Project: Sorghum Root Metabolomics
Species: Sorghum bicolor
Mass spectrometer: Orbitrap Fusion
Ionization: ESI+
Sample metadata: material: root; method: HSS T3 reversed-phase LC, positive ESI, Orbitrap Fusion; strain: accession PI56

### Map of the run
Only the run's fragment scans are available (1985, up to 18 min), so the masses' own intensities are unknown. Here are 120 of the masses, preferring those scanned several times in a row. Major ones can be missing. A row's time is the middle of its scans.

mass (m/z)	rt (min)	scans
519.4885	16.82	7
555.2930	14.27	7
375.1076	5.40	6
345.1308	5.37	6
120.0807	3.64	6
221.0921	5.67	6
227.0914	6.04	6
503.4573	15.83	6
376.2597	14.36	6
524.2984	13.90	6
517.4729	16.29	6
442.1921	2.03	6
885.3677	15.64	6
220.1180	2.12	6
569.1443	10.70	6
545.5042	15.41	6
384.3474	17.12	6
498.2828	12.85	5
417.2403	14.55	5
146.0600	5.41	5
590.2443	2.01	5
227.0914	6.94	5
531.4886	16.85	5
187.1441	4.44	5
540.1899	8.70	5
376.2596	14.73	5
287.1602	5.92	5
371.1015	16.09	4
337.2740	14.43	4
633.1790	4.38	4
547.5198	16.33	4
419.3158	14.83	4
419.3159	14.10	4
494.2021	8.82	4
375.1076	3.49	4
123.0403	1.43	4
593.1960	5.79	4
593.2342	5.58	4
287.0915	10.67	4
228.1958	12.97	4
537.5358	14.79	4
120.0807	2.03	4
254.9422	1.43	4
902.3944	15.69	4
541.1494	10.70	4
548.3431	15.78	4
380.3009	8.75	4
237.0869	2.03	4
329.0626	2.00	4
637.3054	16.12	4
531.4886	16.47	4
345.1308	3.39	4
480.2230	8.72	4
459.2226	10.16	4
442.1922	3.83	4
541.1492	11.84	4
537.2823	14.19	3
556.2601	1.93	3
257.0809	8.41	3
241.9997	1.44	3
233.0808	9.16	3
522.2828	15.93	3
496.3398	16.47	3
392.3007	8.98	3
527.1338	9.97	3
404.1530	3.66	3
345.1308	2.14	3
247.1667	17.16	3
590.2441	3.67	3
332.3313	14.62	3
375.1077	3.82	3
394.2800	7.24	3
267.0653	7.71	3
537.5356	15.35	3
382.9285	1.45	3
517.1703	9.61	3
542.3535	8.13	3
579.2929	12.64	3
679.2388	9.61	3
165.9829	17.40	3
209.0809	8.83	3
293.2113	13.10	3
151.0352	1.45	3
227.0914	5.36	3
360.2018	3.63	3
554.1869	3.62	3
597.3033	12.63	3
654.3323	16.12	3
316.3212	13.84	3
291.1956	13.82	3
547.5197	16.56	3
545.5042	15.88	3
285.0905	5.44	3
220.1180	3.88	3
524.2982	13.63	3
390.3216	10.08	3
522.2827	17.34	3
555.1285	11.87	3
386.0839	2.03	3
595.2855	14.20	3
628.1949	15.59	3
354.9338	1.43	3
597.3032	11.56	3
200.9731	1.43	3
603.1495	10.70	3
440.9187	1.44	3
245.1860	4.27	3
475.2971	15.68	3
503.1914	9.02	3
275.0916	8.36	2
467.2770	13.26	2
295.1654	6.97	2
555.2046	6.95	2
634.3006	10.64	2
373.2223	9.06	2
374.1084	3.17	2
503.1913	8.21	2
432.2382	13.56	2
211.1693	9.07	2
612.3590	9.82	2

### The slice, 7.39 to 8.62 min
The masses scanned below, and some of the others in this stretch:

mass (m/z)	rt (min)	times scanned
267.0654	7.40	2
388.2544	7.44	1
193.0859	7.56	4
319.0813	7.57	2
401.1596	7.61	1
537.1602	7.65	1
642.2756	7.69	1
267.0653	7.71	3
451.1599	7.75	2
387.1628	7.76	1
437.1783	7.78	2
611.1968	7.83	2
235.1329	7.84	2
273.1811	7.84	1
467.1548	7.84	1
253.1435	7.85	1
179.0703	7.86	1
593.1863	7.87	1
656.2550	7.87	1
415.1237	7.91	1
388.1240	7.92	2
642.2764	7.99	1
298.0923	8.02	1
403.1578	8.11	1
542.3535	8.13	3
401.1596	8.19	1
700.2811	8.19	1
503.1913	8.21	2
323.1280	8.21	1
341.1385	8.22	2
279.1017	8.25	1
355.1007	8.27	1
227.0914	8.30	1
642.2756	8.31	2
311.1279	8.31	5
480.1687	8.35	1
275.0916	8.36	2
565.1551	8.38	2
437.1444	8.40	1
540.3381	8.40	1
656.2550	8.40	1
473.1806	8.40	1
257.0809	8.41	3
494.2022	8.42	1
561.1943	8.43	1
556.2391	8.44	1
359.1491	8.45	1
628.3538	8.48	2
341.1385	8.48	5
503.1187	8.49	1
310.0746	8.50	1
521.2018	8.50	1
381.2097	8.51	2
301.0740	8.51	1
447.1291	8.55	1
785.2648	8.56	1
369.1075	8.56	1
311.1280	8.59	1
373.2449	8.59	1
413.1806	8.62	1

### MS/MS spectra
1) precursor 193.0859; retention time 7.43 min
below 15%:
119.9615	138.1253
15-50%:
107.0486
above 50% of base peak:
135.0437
Composition C11H13O3+; not identified further. Estimated probability 1.00.
Possible structures for C11H12O3 [M+H]+ (probability):
  Piperonyl acetone, CC(=O)CCc1ccc2c(c1)OCO2: 17%
  other: 83%
Peak formulas, by exact mass:
  135.0437 C8H7O2+ loss of C3H6O
  107.0486 C7H7O+ loss of C4H6O2

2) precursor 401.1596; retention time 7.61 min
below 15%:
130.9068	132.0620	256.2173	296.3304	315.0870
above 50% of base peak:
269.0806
Best ion formula, uncertain: C22H25O7+. Estimated probability 0.85.
Peak formulas, by exact mass:
  269.0806 C16H13O4+

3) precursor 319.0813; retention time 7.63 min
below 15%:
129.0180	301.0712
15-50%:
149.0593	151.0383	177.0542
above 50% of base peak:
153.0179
C16H15O7+; most likely C16H14O7 as [M+H]+. No structure assigned. Estimated probability 0.97.
Peak formulas, by exact mass:
  177.0542 C10H9O3+
  153.0179 C7H5O4+
  151.0383 C8H7O3+
  149.0593 C9H9O2+
  129.0180 C5H5O4+

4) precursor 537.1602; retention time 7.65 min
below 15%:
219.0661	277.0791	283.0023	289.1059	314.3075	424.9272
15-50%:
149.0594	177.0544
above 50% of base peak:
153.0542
C25H29O13+; most likely C25H28O13 as [M+H]+. No structure assigned. Estimated probability 0.91.
Peak formulas, by exact mass:
  289.1059 C16H17O5+
  177.0544 C10H9O3+
  153.0542 C8H9O3+
  149.0594 C9H9O2+

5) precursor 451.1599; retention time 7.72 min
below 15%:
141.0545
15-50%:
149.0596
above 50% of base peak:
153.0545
Composition C22H27O10+; not identified further. Estimated probability 0.99. Likely class: Flavonoids.
Peak formulas, by exact mass:
  153.0545 C8H9O3+
  149.0596 C9H9O2+
  141.0545 C7H9O3+

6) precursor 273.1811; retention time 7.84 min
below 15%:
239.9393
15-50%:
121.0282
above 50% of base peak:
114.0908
C13H25N2O4+; most likely C13H24N2O4 as [M+H]+. No structure assigned. This scan alone may not settle the call. Estimated probability 0.80.
Peak formulas, by exact mass:
  121.0282 C7H5O2+
  114.0908 C6H12NO+

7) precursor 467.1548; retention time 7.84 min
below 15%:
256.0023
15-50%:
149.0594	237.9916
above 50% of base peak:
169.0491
Best ion formula, uncertain: C22H27O11+. Estimated probability 0.64.
Peak formulas, by exact mass:
  169.0491 C8H9O4+
  149.0594 C9H9O2+

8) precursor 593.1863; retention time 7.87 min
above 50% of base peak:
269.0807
Best ion formula, uncertain: C28H33O14+. Estimated probability 0.84.
Possible structures for C28H32O14 [M+H]+ (probability):
  COc1ccc(-c2coc3cc(OC4OC(CO)C(O)C(OC5OC(CO)C(O)C(O)C5O)C4O)ccc3c2=O)cc1: 23%
  COc1ccc(-c2coc3cc(OC4OC(COC5OC(CO)C(O)C(O)C5O)C(O)C(O)C4O)ccc3c2=O)cc1: 8%
  other: 69%
Peak formulas, by exact mass:
  269.0807 C16H13O4+

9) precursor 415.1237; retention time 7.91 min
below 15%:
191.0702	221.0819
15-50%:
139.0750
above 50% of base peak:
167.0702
Best ion formula, uncertain: C18H23O11+. Estimated probability 0.82.
Peak formulas, by exact mass:
  191.0702 C11H11O3+
  167.0702 C9H11O3+
  139.0750 C8H11O2+

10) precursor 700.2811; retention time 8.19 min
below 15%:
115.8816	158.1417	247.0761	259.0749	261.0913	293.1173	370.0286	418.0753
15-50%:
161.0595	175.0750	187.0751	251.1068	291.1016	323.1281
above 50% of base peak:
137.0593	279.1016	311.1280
Composition C32H46NO16+; not identified further. Estimated probability 1.00. Likely class: 2-arylbenzofuran flavonoids.
Peak formulas, by exact mass:
  293.1173 C19H17O3+
  291.1016 C19H15O3+
  279.1016 C18H15O3+
  259.0749 C18H11O2+
  251.1068 C17H15O2+
  187.0751 C12H11O2+
  175.0750 C11H11O2+
  161.0595 C10H9O2+
  137.0593 C8H9O2+

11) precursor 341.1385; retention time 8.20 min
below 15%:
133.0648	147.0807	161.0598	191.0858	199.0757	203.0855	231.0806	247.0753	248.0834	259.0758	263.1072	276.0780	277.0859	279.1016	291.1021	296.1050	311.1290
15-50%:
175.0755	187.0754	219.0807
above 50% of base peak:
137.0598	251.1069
Composition C20H21O5+; not identified further. Estimated probability 1.00.
Possible structures for C20H22O6 [M+H-H2O]+ (probability):
  Dehydrodiconiferyl alcohol, COc1cc(C2Oc3c(OC)cc(C=CCO)cc3C2CO)ccc1O: 10%
  COc1cc(C2Oc3cc(C=CCO)cc(OC)c3C2CO)ccc1O: 3%
  other: 87%
Peak formulas, by exact mass:
  279.1016 C18H15O3+ loss of C2H6O2
  277.0859 C18H13O3+
  251.1069 C17H15O2+ loss of C3H6O3
  247.0753 C17H11O2+
  231.0806 C17H11O+
  219.0807 C16H11O+
  203.0855 C16H11+
  199.0757 C13H11O2+
  191.0858 C15H11+
  187.0754 C12H11O2+
  175.0755 C11H11O2+
  161.0598 C10H9O2+
  147.0807 C10H11O+
  137.0598 C8H9O2+
  133.0648 C9H9O+

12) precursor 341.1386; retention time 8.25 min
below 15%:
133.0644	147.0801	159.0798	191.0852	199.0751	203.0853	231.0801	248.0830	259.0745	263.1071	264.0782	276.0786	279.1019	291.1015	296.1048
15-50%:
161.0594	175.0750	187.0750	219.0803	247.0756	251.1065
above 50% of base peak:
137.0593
Composition C20H21O5+; not identified further. Estimated probability 1.00.
Peak formulas, by exact mass:
  291.1015 C19H15O3+
  259.0745 C18H11O2+
  251.1065 C17H15O2+ loss of C3H6O3
  248.0830 C17H12O2+•
  247.0756 C17H11O2+
  231.0801 C17H11O+
  219.0803 C16H11O+
  203.0853 C16H11+
  199.0751 C13H11O2+
  191.0852 C15H11+
  187.0750 C12H11O2+
  175.0750 C11H11O2+
  161.0594 C10H9O2+
  159.0798 C11H11O+
  147.0801 C10H11O+
  137.0593 C8H9O2+
  133.0644 C9H9O+

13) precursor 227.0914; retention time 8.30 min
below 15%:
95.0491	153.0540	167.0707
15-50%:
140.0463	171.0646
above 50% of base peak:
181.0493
[M+H]+ of C11H14O5; a weak lead is COc1cc(C(=O)CCO)cc(OC)c1O or something close to it. Estimated probability 0.52. Likely class: Organooxygen compounds.
Possible structures for C11H14O5 [M+H]+ (probability):
  COc1cc(C(=O)CCO)cc(OC)c1O: 31%
  3-hydroxy-1-(3-hydroxy-4,5-dimethoxyphenyl)propan-1-one, COc1cc(C(=O)CCO)cc(O)c1OC: 4%
  other: 65%
Peak formulas, by exact mass:
  181.0493 C9H9O4+ loss of C2H6O
  171.0646 C8H11O4+ loss of C3H4O
  167.0707 C9H11O3+ loss of C2H4O2
  153.0540 C8H9O3+ loss of C3H6O2
  140.0463 C7H8O3+•
  95.0491 C6H7O+

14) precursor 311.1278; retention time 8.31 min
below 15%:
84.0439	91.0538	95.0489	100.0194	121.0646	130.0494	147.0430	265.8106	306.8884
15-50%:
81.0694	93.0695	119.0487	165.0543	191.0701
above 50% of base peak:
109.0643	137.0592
Composition C19H19O4+; not identified further. Estimated probability 0.94.
Peak formulas, by exact mass:
  191.0701 C11H11O3+
  165.0543 C9H9O3+
  147.0430 C9H7O2+
  137.0592 C8H9O2+
  121.0646 C8H9O+
  119.0487 C8H7O+
  109.0643 C7H9O+
  95.0489 C6H7O+
  93.0695 C7H9+
  91.0538 C7H7+
  81.0694 C6H9+

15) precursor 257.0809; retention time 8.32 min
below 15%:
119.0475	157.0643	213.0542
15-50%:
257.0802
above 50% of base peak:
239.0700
Composition C15H13O4+; not identified further. Estimated probability 1.00.
Peak formulas, by exact mass:
  257.0802 C15H13O4+ precursor
  239.0700 C15H11O3+ loss of H2O
  213.0542 C13H9O3+ loss of C2H4O
  157.0643 C11H9O+

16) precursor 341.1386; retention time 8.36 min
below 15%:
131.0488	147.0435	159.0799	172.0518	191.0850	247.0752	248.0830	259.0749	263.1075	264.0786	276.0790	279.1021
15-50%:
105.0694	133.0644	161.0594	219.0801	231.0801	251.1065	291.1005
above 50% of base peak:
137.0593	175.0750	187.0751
Composition C20H21O5+; not identified further. Estimated probability 1.00.
Peak formulas, by exact mass:
  291.1005 C19H15O3+
  259.0749 C18H11O2+
  251.1065 C17H15O2+ loss of C3H6O3
  248.0830 C17H12O2+•
  247.0752 C17H11O2+
  231.0801 C17H11O+
  219.0801 C16H11O+
  191.0850 C15H11+
  187.0751 C12H11O2+
  175.0750 C11H11O2+
  172.0518 C11H8O2+•
  161.0594 C10H9O2+
  159.0799 C11H11O+
  147.0435 C9H7O2+
  137.0593 C8H9O2+
  133.0644 C9H9O+
  131.0488 C9H7O+
  105.0694 C8H9+

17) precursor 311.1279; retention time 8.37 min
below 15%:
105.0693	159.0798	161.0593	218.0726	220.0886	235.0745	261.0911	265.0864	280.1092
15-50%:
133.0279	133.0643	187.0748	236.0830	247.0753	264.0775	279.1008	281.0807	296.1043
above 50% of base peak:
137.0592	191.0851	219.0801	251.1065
Composition C19H19O4+; not identified further. Estimated probability 1.00.
Peak formulas, by exact mass:
  296.1043 C18H16O4+•
  281.0807 C17H13O4+ loss of C2H6
  279.1008 C18H15O3+ loss of CH4O
  264.0775 C17H12O3+•
  261.0911 C18H13O2+
  251.1065 C17H15O2+ loss of C2H4O2
  247.0753 C17H11O2+
  236.0830 C16H12O2+•
  235.0745 C16H11O2+ loss of C3H8O2
  219.0801 C16H11O+ loss of C3H8O3
  218.0726 C16H10O+•
  191.0851 C15H11+
  187.0748 C12H11O2+
  161.0593 C10H9O2+
  159.0798 C11H11O+
  137.0592 C8H9O2+
  133.0643 C9H9O+
  133.0279 C8H5O2+
  105.0693 C8H9+

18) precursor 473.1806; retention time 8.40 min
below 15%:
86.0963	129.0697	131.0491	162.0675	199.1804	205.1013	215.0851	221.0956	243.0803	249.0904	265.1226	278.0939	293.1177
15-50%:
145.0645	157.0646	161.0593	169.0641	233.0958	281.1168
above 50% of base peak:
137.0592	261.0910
[M+H-H2O]+ of C25H30O10; a weak lead is COc1cc(C2Oc3ccc(C=CCOC4OC(CO)C(O)C(O)C4O)cc3C2CO)ccc1O or something close to it. Estimated probability 0.52. Likely class: 2-arylbenzofuran flavonoids.
Possible structures for C25H30O10 [M+H-H2O]+ (probability):
  COc1cc(C2Oc3ccc(C=CCOC4OC(CO)C(O)C(O)C4O)cc3C2CO)ccc1O: 34%
  other: 66%
Peak formulas, by exact mass:
  281.1168 C18H17O3+
  261.0910 C18H13O2+
  249.0904 C17H13O2+
  243.0803 C18H11O+
  233.0958 C17H13O+
  221.0956 C16H13O+
  215.0851 C17H11+
  205.1013 C16H13+
  169.0641 C12H9O+
  162.0675 C10H10O2+•
  161.0593 C10H9O2+
  157.0646 C11H9O+
  145.0645 C10H9O+
  137.0592 C8H9O2+
  131.0491 C9H7O+
  129.0697 C10H9+

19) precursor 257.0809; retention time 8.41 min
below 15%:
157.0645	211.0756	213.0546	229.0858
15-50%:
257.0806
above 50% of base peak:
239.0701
Composition C15H13O4+; not identified further. Estimated probability 1.00.
Peak formulas, by exact mass:
  257.0806 C15H13O4+ precursor
  239.0701 C15H11O3+ loss of H2O
  229.0858 C14H13O3+ loss of CO
  213.0546 C13H9O3+ loss of C2H4O
  211.0756 C14H11O2+ loss of CH2O2
  157.0645 C11H9O+

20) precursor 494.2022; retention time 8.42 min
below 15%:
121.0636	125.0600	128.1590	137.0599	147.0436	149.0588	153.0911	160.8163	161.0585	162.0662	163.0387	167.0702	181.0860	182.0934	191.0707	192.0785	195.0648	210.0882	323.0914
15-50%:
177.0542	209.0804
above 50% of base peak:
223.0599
C24H32NO10+; most likely C24H28O10 as [M+NH4]+. No structure assigned. Estimated probability 0.97.
Possible structures for C24H28O10 [M+NH4]+ (probability):
  COc1cc(C(=O)C(COC(C)=O)Oc2c(OC)cc(C)cc2OC)cc(OC)c1OC(C)=O: 8%
  COc1cc(C(OC(C)=O)C(C)Oc2c(OC)cc(C=CC(=O)O)cc2OC)cc(OC)c1O (in silico): 4%
  other: 88%
Peak formulas, by exact mass:
  223.0599 C11H11O5+
  209.0804 C11H13O4+
  195.0648 C10H11O4+
  192.0785 C11H12O3+•
  191.0707 C11H11O3+
  181.0860 C10H13O3+
  177.0542 C10H9O3+
  167.0702 C9H11O3+
  163.0387 C9H7O3+
  161.0585 C10H9O2+
  153.0911 C9H13O2+
  149.0588 C9H9O2+
  147.0436 C9H7O2+
  137.0599 C8H9O2+
  125.0600 C7H9O2+
  121.0636 C8H9O+

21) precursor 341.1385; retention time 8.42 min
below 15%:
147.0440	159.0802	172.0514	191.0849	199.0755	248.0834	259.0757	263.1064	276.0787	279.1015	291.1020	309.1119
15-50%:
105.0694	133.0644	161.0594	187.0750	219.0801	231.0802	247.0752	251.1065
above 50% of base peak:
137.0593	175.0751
Composition C20H21O5+; not identified further. Estimated probability 1.00.
Peak formulas, by exact mass:
  309.1119 C19H17O4+ loss of CH4O
  279.1015 C18H15O3+ loss of C2H6O2
  263.1064 C18H15O2+ loss of C2H6O3
  251.1065 C17H15O2+ loss of C3H6O3
  248.0834 C17H12O2+•
  247.0752 C17H11O2+
  231.0802 C17H11O+
  219.0801 C16H11O+
  199.0755 C13H11O2+
  191.0849 C15H11+
  187.0750 C12H11O2+
  175.0751 C11H11O2+
  172.0514 C11H8O2+•
  161.0594 C10H9O2+
  159.0802 C11H11O+
  147.0440 C9H7O2+
  137.0593 C8H9O2+
  133.0644 C9H9O+
  105.0694 C8H9+

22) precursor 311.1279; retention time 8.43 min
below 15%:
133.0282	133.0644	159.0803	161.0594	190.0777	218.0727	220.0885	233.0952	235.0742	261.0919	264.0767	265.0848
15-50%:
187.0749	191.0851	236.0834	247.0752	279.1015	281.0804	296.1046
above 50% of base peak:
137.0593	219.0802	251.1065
Composition C19H19O4+; not identified further. Estimated probability 1.00.
Peak formulas, by exact mass:
  281.0804 C17H13O4+ loss of C2H6
  279.1015 C18H15O3+ loss of CH4O
  265.0848 C17H13O3+ loss of C2H6O
  264.0767 C17H12O3+•
  251.1065 C17H15O2+ loss of C2H4O2
  247.0752 C17H11O2+
  236.0834 C16H12O2+•
  235.0742 C16H11O2+ loss of C3H8O2
  233.0952 C17H13O+ loss of C2H6O3
  219.0802 C16H11O+ loss of C3H8O3
  218.0727 C16H10O+•
  191.0851 C15H11+
  190.0777 C15H10+•
  187.0749 C12H11O2+
  161.0594 C10H9O2+
  159.0803 C11H11O+
  137.0593 C8H9O2+
  133.0644 C9H9O+
  133.0282 C8H5O2+

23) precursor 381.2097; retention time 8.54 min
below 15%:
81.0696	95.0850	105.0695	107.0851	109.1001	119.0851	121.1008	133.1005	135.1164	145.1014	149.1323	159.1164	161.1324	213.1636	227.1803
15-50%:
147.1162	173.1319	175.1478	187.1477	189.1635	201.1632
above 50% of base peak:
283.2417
Best ion formula, uncertain: C21H33O4S+. Estimated probability 0.74. Likely class: Steroids and steroid derivatives.
Peak formulas, by exact mass:
  283.2417 C21H31+ loss of H2O4S
  213.1636 C16H21+
  201.1632 C15H21+
  189.1635 C14H21+
  187.1477 C14H19+
  175.1478 C13H19+
  173.1319 C13H17+
  161.1324 C12H17+
  159.1164 C12H15+
  149.1323 C11H17+
  147.1162 C11H15+
  145.1014 C11H13+
  135.1164 C10H15+
  133.1005 C10H13+
  121.1008 C9H13+
  119.0851 C9H11+
  109.1001 C8H13+
  107.0851 C8H11+
  105.0695 C8H9+
  95.0850 C7H11+
  81.0696 C6H9+

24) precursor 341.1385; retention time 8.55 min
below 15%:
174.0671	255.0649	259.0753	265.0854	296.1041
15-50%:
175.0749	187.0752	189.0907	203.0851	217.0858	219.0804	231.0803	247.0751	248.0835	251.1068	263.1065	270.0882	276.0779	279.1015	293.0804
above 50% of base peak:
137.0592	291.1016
Composition C20H21O5+; not identified further. Estimated probability 1.00.
Peak formulas, by exact mass:
  296.1041 C18H16O4+•
  293.0804 C18H13O4+
  291.1016 C19H15O3+
  279.1015 C18H15O3+ loss of C2H6O2
  276.0779 C18H12O3+•
  270.0882 C16H14O4+•
  265.0854 C17H13O3+ loss of C3H8O2
  263.1065 C18H15O2+ loss of C2H6O3
  259.0753 C18H11O2+
  255.0649 C15H11O4+ loss of C5H10O
  251.1068 C17H15O2+ loss of C3H6O3
  248.0835 C17H12O2+•
  247.0751 C17H11O2+
  231.0803 C17H11O+
  219.0804 C16H11O+
  217.0858 C13H13O3+
  203.0851 C16H11+
  189.0907 C12H13O2+
  187.0752 C12H11O2+
  175.0749 C11H11O2+
  174.0671 C11H10O2+•
  137.0592 C8H9O2+

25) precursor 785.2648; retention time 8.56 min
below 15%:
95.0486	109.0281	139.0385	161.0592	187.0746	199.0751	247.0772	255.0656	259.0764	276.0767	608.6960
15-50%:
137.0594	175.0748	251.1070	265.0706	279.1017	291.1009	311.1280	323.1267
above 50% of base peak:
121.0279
By mass alone: 139.0385 C7H7O3+, 137.0594 C8H9O2+.

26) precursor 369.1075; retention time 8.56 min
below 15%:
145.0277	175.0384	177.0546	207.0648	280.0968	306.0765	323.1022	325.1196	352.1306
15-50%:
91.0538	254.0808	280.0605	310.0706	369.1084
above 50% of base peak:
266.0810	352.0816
Candidate ion formulas, none certain: C19H17N2O6+, score 0.61. If right, neutral C19H16N2O6, [M+H]+. Assuming C19H17N2O6+: assigned ions: 352.0816 C19H14NO6+, 323.1022 C18H15N2O4+, 310.0706 C17H12NO5+, 280.0968 C17H14NO3+, 280.0605 C16H10NO4+, 266.0810 C16H12NO3+, 254.0808 C15H12NO3+, 207.0648 C11H11O4+, 177.0546 C10H9O3+, 175.0384 C10H7O3+, 145.0277 C9H5O2+, 91.0538 C7H7+.

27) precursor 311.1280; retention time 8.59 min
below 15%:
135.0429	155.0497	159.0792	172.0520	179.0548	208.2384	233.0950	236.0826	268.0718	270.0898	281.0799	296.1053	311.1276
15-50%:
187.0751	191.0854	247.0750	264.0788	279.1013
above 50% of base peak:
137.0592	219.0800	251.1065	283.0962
Composition C19H19O4+; not identified further. Estimated probability 0.99.
Peak formulas, by exact mass:
  311.1276 C19H19O4+ precursor
  283.0962 C17H15O4+ loss of C2H4
  281.0799 C17H13O4+ loss of C2H6
  279.1013 C18H15O3+ loss of CH4O
  268.0718 C16H12O4+•
  251.1065 C17H15O2+ loss of C2H4O2
  247.0750 C17H11O2+
  236.0826 C16H12O2+•
  233.0950 C17H13O+ loss of C2H6O3
  219.0800 C16H11O+ loss of C3H8O3
  191.0854 C15H11+
  187.0751 C12H11O2+
  159.0792 C11H11O+
  137.0592 C8H9O2+
  135.0429 C8H7O2+

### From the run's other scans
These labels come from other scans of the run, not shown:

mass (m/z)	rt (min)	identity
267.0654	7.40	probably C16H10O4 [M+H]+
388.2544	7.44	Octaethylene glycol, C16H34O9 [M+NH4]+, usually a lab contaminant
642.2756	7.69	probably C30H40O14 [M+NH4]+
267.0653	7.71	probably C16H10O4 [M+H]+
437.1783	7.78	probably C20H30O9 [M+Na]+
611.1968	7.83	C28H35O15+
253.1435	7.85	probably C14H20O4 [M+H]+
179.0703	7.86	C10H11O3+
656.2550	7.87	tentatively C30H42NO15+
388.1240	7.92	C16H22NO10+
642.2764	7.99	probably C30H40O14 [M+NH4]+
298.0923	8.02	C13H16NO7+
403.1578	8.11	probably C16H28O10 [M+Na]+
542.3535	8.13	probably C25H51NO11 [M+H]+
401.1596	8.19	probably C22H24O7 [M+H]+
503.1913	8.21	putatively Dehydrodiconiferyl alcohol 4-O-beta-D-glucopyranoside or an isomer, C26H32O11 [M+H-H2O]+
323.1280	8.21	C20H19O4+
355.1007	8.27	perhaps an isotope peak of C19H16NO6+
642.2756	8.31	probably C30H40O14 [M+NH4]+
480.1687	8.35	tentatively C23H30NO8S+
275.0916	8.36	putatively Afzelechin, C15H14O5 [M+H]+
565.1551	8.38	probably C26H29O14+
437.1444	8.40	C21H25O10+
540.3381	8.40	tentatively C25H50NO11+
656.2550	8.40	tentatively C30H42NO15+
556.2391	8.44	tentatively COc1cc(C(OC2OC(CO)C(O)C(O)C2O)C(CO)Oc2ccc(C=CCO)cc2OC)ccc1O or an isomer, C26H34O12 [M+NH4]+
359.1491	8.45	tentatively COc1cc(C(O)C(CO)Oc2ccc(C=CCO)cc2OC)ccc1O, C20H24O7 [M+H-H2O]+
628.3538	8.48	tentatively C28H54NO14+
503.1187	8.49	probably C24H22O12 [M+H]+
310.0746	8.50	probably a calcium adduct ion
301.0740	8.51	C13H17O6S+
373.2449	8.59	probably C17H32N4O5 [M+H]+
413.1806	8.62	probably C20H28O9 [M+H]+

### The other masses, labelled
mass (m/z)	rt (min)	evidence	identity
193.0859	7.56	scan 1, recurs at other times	C11H13O3+ (perhaps background, or a peak's tail)
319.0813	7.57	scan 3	probably C16H14O7 [M+H]+
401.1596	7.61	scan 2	tentatively C22H25O7+
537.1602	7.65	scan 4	probably C25H28O13 [M+H]+
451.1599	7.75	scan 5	C22H27O10+
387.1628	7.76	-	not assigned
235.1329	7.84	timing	probably [M+H-H2O]+ of the molecule that gives 253.1435 (C14H20O4)
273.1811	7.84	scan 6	probably C13H24N2O4 [M+H]+
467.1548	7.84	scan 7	tentatively C22H27O11+
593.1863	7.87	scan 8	tentatively C28H33O14+
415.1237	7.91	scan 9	tentatively C18H23O11+
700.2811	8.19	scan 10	C32H46NO16+
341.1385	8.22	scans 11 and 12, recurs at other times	C20H21O5+ (perhaps background, or a peak's tail)
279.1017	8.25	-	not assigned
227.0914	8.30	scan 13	tentatively COc1cc(C(=O)CCO)cc(OC)c1O or an isomer, C11H14O5 [M+H]+
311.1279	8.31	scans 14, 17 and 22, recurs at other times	C19H19O4+ (perhaps background, or a peak's tail)
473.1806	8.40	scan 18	tentatively COc1cc(C2Oc3ccc(C=CCOC4OC(CO)C(O)C(O)C4O)cc3C2CO)ccc1O or an isomer, C25H30O10 [M+H-H2O]+
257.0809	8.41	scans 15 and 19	C15H13O4+
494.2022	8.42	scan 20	probably C24H28O10 [M+NH4]+
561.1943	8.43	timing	probably [M+Na]+ of the molecule that gives 556.2391 (C26H34O12)
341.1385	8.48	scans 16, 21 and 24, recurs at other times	C20H21O5+ (perhaps background, or a peak's tail)
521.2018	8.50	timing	probably [M+H-H2O]+ of the molecule that gives 556.2391 (C26H34O12)
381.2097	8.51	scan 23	tentatively C21H33O4S+
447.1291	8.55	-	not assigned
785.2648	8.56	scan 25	not assigned
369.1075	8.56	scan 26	not assigned
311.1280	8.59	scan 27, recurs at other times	C19H19O4+ (perhaps background, or a peak's tail)

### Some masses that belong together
- At 7.85 min, 2 masses probably come from one molecule, C14H20O4: 253.1435 [M+H]+ and 235.1329 [M+H-H2O]+.
- At 8.44 min, 3 masses probably come from one molecule, tentatively COc1cc(C(OC2OC(CO)C(O)C(O)C2O)C(CO)Oc2ccc(C=CCO)cc2OC)ccc1O or an isomer (C26H34O12): 556.2391 [M+NH4]+, 561.1943 [M+Na]+ and 521.2018 [M+H-H2O]+.